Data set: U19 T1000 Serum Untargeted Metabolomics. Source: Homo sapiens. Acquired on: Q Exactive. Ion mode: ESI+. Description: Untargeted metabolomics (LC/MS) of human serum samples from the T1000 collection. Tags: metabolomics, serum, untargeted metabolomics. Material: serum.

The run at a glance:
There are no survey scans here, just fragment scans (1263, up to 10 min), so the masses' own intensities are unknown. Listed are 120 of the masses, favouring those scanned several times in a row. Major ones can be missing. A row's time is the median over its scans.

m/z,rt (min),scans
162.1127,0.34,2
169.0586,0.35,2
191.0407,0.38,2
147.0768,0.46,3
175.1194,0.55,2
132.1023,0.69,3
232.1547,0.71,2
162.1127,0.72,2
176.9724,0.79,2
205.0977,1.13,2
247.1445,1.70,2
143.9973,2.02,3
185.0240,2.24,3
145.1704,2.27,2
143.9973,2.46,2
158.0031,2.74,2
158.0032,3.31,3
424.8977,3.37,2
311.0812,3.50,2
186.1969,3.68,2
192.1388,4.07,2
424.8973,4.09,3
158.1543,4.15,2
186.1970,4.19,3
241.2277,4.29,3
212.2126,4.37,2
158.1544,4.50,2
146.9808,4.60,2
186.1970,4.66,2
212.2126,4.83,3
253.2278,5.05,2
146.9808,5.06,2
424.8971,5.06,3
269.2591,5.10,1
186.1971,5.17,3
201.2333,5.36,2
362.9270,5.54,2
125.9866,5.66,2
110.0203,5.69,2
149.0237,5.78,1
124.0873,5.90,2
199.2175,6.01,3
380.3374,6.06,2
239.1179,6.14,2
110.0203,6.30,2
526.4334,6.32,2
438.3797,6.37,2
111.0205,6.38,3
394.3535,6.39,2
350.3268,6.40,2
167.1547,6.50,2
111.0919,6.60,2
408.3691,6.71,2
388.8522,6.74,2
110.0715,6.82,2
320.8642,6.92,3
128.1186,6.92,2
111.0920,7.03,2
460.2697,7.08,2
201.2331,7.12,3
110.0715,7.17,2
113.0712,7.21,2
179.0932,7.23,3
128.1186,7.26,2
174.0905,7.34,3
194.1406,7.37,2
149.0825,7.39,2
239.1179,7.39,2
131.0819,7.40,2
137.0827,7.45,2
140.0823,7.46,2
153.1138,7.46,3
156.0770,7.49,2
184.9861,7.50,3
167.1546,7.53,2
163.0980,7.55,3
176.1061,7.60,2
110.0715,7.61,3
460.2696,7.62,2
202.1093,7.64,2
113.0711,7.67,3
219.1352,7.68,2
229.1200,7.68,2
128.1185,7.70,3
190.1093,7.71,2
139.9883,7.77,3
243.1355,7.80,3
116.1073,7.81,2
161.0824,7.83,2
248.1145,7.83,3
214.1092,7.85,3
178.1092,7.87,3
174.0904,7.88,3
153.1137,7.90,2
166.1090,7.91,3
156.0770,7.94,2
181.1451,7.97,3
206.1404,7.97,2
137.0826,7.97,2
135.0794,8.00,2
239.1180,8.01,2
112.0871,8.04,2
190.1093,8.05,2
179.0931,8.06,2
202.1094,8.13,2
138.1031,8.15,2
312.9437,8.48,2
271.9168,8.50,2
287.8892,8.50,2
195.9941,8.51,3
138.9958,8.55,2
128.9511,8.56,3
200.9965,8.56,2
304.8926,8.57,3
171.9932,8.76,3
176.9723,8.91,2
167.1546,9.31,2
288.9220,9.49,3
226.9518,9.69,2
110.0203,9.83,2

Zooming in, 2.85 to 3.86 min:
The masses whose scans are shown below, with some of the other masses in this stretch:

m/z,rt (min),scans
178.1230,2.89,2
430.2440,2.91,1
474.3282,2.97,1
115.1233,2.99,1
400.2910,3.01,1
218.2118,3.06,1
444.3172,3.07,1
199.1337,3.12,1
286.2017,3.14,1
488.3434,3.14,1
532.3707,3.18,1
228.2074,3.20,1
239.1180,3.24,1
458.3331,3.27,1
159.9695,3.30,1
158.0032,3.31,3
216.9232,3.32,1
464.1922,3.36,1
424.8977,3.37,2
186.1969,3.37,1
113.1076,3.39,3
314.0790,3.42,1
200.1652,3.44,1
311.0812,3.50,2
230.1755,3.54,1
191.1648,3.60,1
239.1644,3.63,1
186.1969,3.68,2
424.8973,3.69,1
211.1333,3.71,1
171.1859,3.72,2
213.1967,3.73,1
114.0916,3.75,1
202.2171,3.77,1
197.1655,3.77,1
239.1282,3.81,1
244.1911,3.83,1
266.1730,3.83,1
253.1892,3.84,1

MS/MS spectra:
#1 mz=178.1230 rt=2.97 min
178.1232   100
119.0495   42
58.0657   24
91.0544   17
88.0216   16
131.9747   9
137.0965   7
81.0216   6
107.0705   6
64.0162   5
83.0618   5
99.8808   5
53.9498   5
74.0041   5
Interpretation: The ion is C11H16NO+.
Possible structures for C11H16NO [M]+ (probability): 0.19 (2-formylphenyl)methyl-trimethylazanium, C[N+](C)(C)Cc1ccccc1C=O; 0.09 [(E)-2-(4-hydroxyphenyl)ethenyl]-trimethylazanium, C[N+](C)(C)C=Cc1ccc(O)cc1; 0.05 (3-formylphenyl)methyl-trimethylazanium, C[N+](C)(C)Cc1cccc(C=O)c1; 0.04 trimethyl(phenacyl)azanium, C[N+](C)(C)CC(=O)c1ccccc1; 0.63 none of these
Fragment ions: 178.1232 = C11H16NO+ (precursor); 137.0965 = C9H13O+ (C2H3N lost); 119.0495 = C8H7O+ (C3H9N lost); 91.0544 = C7H7+ (C4H9NO lost); 81.0216 = C4H3NO+•; 58.0657 = C3H8N+

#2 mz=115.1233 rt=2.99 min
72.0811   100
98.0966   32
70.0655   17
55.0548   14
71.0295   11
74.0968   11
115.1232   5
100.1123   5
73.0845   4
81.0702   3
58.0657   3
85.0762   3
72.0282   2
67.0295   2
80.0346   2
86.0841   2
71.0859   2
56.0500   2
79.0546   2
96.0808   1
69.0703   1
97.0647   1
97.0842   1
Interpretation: C6H15N2+; most likely C6H14N2 as [M+H]+. No structure assigned.
Possible structures for C6H14N2 [M+H]+ (probability): 0.12 2-(butylideneamino)ethanamine, CCCC=NCCN; 0.03 2,3-dimethylpiperazine, CC1NCCNC1C; 0.85 none of these
Fragment ions: 115.1232 = C6H15N2+ (precursor); 98.0966 = C6H12N+ (NH3 lost); 74.0968 = C4H12N+ (C2H3N lost); 72.0811 = C4H10N+ (C2H5N lost); 70.0655 = C4H8N+ (C2H7N lost); 55.0548 = C4H7+ (C2H8N2 lost)

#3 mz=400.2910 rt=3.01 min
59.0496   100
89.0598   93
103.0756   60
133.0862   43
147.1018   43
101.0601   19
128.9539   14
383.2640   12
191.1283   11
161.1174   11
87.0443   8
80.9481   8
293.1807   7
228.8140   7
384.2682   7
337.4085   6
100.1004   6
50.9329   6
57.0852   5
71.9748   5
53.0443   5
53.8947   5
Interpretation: C18H42NO8+; most likely C18H38O8 as [M+NH4]+. No structure assigned. Class: Organooxygen compounds.
Fragment ions: 383.2640 = C18H39O8+ (NH3 lost); 191.1283 = C9H19O4+; 161.1174 = C8H17O3+; 147.1018 = C7H15O3+; 133.0862 = C6H13O3+; 103.0756 = C5H11O2+; 101.0601 = C5H9O2+; 89.0598 = C4H9O2+; 87.0443 = C4H7O2+; 59.0496 = C3H7O+

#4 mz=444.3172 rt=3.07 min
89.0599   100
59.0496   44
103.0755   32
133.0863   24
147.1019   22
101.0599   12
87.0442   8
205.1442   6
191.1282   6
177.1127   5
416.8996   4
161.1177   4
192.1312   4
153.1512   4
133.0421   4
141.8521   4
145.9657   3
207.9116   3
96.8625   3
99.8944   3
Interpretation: C20H46NO9+; most likely C20H42O9 as [M+NH4]+. No structure assigned.
Fragment ions: 205.1442 = C10H21O4+; 191.1282 = C9H19O4+; 177.1127 = C8H17O4+; 161.1177 = C8H17O3+; 147.1019 = C7H15O3+; 133.0863 = C6H13O3+; 103.0755 = C5H11O2+; 101.0599 = C5H9O2+; 89.0599 = C4H9O2+; 87.0442 = C4H7O2+; 59.0496 = C3H7O+

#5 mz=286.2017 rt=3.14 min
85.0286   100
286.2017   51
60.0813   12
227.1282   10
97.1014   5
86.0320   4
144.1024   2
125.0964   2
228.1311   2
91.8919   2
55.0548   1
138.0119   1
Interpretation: The ion is C15H28NO4+.
Fragment ions: 286.2017 = C15H28NO4+ (precursor); 227.1282 = C12H19O4+ (C3H9N lost); 97.1014 = C7H13+; 85.0286 = C4H5O2+; 60.0813 = C3H10N+

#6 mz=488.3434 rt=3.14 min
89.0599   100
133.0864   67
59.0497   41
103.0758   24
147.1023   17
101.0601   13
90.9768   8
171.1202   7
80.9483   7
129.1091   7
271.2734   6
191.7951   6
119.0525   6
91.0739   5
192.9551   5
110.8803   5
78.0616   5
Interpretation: C22H50NO10+; most likely C22H46O10 as [M+NH4]+. No structure assigned.
Possible structures for C22H46O10 [M+NH4]+ (probability): 0.28 CCCOCCOCCOCCOCCOCCOCCOCCOCCOCCOC; 0.11 COCCOCCOCCOCCOCCOCCOCCOCCOCCOC(C)C; 0.61 none of these
Fragment ions: 147.1023 = C7H15O3+; 133.0864 = C6H13O3+; 103.0758 = C5H11O2+; 101.0601 = C5H9O2+; 89.0599 = C4H9O2+; 59.0497 = C3H7O+

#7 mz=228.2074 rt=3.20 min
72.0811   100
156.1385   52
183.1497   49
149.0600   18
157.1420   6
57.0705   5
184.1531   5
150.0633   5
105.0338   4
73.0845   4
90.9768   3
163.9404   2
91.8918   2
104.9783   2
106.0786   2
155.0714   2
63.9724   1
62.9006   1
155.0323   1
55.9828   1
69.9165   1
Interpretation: The ion is C12H26N3O+.
Fragment ions: 183.1497 = C10H19N2O+ (C2H7N lost); 156.1385 = C9H18NO+ (C3H8N2 lost); 72.0811 = C4H10N+; 57.0705 = C4H9+

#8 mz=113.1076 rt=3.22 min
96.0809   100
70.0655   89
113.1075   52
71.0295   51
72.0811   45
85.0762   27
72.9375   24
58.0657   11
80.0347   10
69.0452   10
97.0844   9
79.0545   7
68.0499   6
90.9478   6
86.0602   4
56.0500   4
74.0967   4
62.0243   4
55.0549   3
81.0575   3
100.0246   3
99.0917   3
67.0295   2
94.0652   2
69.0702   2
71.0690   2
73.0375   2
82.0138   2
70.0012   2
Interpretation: The ion is C6H13N2+.
Fragment ions: 113.1075 = C6H13N2+ (precursor); 96.0809 = C6H10N+ (NH3 lost); 85.0762 = C4H9N2+ (C2H4 lost); 72.0811 = C4H10N+ (C2H3N lost); 70.0655 = C4H8N+ (C2H5N lost); 69.0452 = C3H5N2+ (C3H8 lost); 68.0499 = C4H6N+ (C2H7N lost); 58.0657 = C3H8N+ (C3H5N lost); 56.0500 = C3H6N+ (C3H7N lost)

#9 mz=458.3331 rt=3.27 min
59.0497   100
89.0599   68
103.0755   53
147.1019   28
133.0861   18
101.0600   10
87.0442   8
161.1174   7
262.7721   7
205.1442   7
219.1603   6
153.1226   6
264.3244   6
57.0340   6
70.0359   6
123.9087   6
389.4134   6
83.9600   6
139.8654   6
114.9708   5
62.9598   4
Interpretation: C21H48NO9+; most likely C21H44O9 as [M+NH4]+. No structure assigned. Class: Organooxygen compounds.
Possible structures for C21H44O9 [M+NH4]+ (probability): 0.17 CCCCOCCOCCOCCOCCOCCOCCOCCOCCOC; 0.83 none of these
Fragment ions: 219.1603 = C11H23O4+; 205.1442 = C10H21O4+; 161.1174 = C8H17O3+; 147.1019 = C7H15O3+; 133.0861 = C6H13O3+; 103.0755 = C5H11O2+; 101.0600 = C5H9O2+; 89.0599 = C4H9O2+; 87.0442 = C4H7O2+; 59.0497 = C3H7O+; 57.0340 = C3H5O+

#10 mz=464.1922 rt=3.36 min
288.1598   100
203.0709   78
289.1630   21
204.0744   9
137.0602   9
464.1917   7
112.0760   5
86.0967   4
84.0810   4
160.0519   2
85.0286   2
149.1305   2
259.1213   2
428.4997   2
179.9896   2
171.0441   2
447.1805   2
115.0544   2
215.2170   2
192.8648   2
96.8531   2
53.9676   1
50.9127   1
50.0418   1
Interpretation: C23H30NO9+; most likely C23H29NO9 as [M+H]+. No structure assigned.
Possible structures for C23H29NO9 [M+H]+ (probability): 0.21 COc1cc(C=CC=CC(=O)N2CCCCC2)ccc1OC1OC(C(=O)O)C(O)C(O)C1O (in silico); 0.03 COc1ccc(C=CC=CC(=O)N2CCCCC2)cc1OC1OC(C(=O)O)C(O)C(O)C1O (in silico); 0.76 none of these
Fragment ions: 464.1917 = C23H30NO9+ (precursor); 288.1598 = C17H22NO3+; 203.0709 = C12H11O3+; 137.0602 = C8H9O2+; 112.0760 = C6H10NO+

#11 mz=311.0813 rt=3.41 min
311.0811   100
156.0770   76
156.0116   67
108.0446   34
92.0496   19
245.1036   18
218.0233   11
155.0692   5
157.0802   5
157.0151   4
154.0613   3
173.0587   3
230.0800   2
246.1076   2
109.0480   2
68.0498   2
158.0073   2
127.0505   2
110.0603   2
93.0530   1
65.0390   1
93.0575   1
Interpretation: Neutral formula C12H14N4O4S ([M+H]+); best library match Sulfadimethoxine, SMILES COc1cc(NS(=O)(=O)c2ccc(N)cc2)nc(OC)n1. The isomer Sulfadoxine (COc1ncnc(NS(=O)(=O)c2ccc(N)cc2)c1OC) fits about as well.
Fragment ions: 311.0811 = C12H15N4O4S+ (precursor); 245.1036 = C12H13N4O2+ (H2O2S lost); 218.0233 = C6H8N3O4S+ (C6H7N lost); 156.0770 = C6H10N3O2+; 156.0116 = C6H6NO2S+; 154.0613 = C6H8N3O2+; 127.0505 = C5H7N2O2+; 110.0603 = C6H8NO+; 108.0446 = C6H6NO+; 92.0496 = C6H6N+; 65.0390 = C5H5+

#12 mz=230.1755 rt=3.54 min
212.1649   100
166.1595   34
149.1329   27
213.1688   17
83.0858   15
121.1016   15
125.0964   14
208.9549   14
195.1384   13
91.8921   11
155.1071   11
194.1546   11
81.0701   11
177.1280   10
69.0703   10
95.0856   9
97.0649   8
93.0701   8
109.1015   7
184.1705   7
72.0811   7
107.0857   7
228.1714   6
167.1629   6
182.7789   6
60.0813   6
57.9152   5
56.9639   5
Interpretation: C12H24NO3+; most likely C12H23NO3 as [M+H]+. No structure assigned.
Possible structures for C12H23NO3 [M+H]+ (probability): 0.21 12-amino-12-oxododecanoic acid, NC(=O)CCCCCCCCCCC(=O)O (in silico); 0.79 none of these
Fragment ions: 212.1649 = C12H22NO2+ (H2O lost); 195.1384 = C12H19O2+ (H2O + NH3 lost); 194.1546 = C12H20NO+ (2 H2O lost); 184.1705 = C11H22NO+ (CH2O2 lost); 177.1280 = C12H17O+ (2 H2O + NH3 lost); 166.1595 = C11H20N+ (CH2O2 + H2O lost); 155.1071 = C9H15O2+ (C3H9NO lost); 149.1329 = C11H17+; 125.0964 = C8H13O+; 121.1016 = C9H13+; 109.1015 = C8H13+; 107.0857 = C8H11+; 97.0649 = C6H9O+; 95.0856 = C7H11+; 93.0701 = C7H9+; 83.0858 = C6H11+; 81.0701 = C6H9+; 72.0811 = C4H10N+; 69.0703 = C5H9+; 60.0813 = C3H10N+

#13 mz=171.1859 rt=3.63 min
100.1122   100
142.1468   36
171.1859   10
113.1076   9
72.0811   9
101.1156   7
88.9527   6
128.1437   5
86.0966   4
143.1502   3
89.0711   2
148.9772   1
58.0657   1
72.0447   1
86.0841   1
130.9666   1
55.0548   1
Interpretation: C10H23N2+; most likely C10H22N2 as [M+H]+. No structure assigned.
Possible structures for C10H22N2 [M+H]+ (probability): 0.17 N,N,N',N'-tetraethylethene-1,2-diamine, CCN(C=CN(CC)CC)CC; 0.83 none of these
Fragment ions: 171.1859 = C10H23N2+ (precursor); 128.1437 = C8H18N+ (C2H5N lost); 113.1076 = C6H13N2+ (C4H10 lost); 100.1122 = C6H14N+ (C4H9N lost); 86.0966 = C5H12N+ (C5H11N lost); 72.0811 = C4H10N+ (C6H13N lost)

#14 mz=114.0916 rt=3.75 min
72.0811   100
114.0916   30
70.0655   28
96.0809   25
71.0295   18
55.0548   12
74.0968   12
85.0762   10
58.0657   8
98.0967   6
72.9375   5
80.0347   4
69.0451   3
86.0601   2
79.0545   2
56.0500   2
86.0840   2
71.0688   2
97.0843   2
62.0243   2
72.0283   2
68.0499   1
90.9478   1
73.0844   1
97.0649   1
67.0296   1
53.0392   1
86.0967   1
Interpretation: The ion is C6H12NO+.
Fragment ions: 114.0916 = C6H12NO+ (precursor); 96.0809 = C6H10N+ (H2O lost); 72.0811 = C4H10N+ (C2H2O lost); 70.0655 = C4H8N+ (C2H4O lost); 58.0657 = C3H8N+ (C3H4O lost); 55.0548 = C4H7+ (C2H5NO lost)

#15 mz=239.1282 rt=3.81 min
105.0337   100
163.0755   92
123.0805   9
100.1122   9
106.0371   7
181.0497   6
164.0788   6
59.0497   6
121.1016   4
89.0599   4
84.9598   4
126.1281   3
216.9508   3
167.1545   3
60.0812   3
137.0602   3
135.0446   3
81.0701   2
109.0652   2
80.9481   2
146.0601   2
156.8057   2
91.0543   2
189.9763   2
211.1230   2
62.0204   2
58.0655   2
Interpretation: C13H19O4+; most likely C13H18O4 as [M+H]+. No structure assigned.
Possible structures for C13H18O4 [M+H]+ (probability): 0.05 1-(1-hydroxypropan-2-yloxy)propan-2-yl benzoate, CC(CO)OCC(C)OC(=O)c1ccccc1; 0.04 3-(3-hydroxypropoxy)propyl benzoate, O=C(OCCCOCCCO)c1ccccc1; 0.03 1-(2-hydroxypropoxy)propan-2-yl benzoate, CC(O)COCC(C)OC(=O)c1ccccc1; 0.88 none of these
Fragment ions: 181.0497 = C9H9O4+ (C4H10 lost); 163.0755 = C10H11O2+ (C3H8O2 lost); 123.0805 = C8H11O+; 121.1016 = C9H13+; 105.0337 = C7H5O+; 59.0497 = C3H7O+

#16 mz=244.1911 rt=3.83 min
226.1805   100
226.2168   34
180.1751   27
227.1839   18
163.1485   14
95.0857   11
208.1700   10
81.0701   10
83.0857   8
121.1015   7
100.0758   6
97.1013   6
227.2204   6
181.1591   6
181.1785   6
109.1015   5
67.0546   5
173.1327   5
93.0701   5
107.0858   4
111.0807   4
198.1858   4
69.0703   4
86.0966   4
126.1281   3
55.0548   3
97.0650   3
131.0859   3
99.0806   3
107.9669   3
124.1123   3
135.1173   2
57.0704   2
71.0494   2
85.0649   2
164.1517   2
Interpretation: C13H26NO3+; most likely C13H25NO3 as [M+H]+. No structure assigned.
Possible structures for C13H25NO3 [M+H]+ (probability): 0.21 13-amino-13-oxotridecanoic acid, NC(=O)CCCCCCCCCCCC(=O)O (in silico); 0.79 none of these
Fragment ions: 226.1805 = C13H24NO2+ (H2O lost); 208.1700 = C13H22NO+ (2 H2O lost); 181.1591 = C12H21O+ (CH5NO2 lost); 180.1751 = C12H22N+ (CH2O2 + H2O lost); 173.1327 = C13H17+; 163.1485 = C12H19+; 121.1015 = C9H13+; 109.1015 = C8H13+; 107.0858 = C8H11+; 100.0758 = C5H10NO+; 97.1013 = C7H13+; 95.0857 = C7H11+; 93.0701 = C7H9+; 83.0857 = C6H11+; 81.0701 = C6H9+; 67.0546 = C5H7+

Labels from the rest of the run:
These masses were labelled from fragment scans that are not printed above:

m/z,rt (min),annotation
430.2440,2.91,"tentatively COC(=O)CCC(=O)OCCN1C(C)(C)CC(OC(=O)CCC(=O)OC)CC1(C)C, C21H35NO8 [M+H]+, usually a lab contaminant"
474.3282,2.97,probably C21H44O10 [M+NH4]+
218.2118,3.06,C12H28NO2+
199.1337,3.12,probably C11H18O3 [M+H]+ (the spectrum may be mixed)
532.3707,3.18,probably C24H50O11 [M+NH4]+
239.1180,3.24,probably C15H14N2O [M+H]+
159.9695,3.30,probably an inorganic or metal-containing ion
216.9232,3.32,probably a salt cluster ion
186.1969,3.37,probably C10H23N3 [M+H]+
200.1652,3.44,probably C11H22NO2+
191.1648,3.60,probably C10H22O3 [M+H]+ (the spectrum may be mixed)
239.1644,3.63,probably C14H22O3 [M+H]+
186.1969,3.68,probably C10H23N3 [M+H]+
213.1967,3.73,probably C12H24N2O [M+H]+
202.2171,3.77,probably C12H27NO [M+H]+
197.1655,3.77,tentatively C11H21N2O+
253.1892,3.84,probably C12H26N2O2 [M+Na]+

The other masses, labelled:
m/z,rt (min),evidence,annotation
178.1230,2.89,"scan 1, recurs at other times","C11H16NO+ (perhaps background, or a peak's tail)"
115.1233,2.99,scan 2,probably C6H14N2 [M+H]+
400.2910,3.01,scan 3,probably C18H38O8 [M+NH4]+
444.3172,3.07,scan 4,probably C20H42O9 [M+NH4]+
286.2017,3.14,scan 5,C15H28NO4+
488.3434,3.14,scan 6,probably C22H46O10 [M+NH4]+
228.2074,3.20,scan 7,C12H26N3O+
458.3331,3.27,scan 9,probably C21H44O9 [M+NH4]+
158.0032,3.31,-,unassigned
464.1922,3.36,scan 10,probably C23H29NO9 [M+H]+
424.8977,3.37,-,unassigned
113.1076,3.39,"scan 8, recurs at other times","C6H13N2+ (perhaps background, or a peak's tail)"
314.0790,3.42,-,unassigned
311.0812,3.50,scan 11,"putatively Sulfadimethoxine or an isomer, C12H14N4O4S [M+H]+, often an added standard"
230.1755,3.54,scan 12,probably C12H23NO3 [M+H]+
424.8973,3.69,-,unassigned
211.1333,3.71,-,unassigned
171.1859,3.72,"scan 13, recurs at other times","probably C10H22N2 [M+H]+ (perhaps background, or a peak's tail)"
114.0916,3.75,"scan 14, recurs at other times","C6H12NO+ (perhaps background, or a peak's tail)"
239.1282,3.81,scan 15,probably C13H18O4 [M+H]+
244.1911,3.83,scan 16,probably C13H25NO3 [M+H]+
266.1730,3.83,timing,probably [M+Na]+ of the molecule that gives 244.1911 (C13H25NO3)

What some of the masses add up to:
- At 3.83 min, 2 masses probably come from one molecule, C13H25NO3: 244.1911 [M+H]+ and 266.1730 [M+Na]+.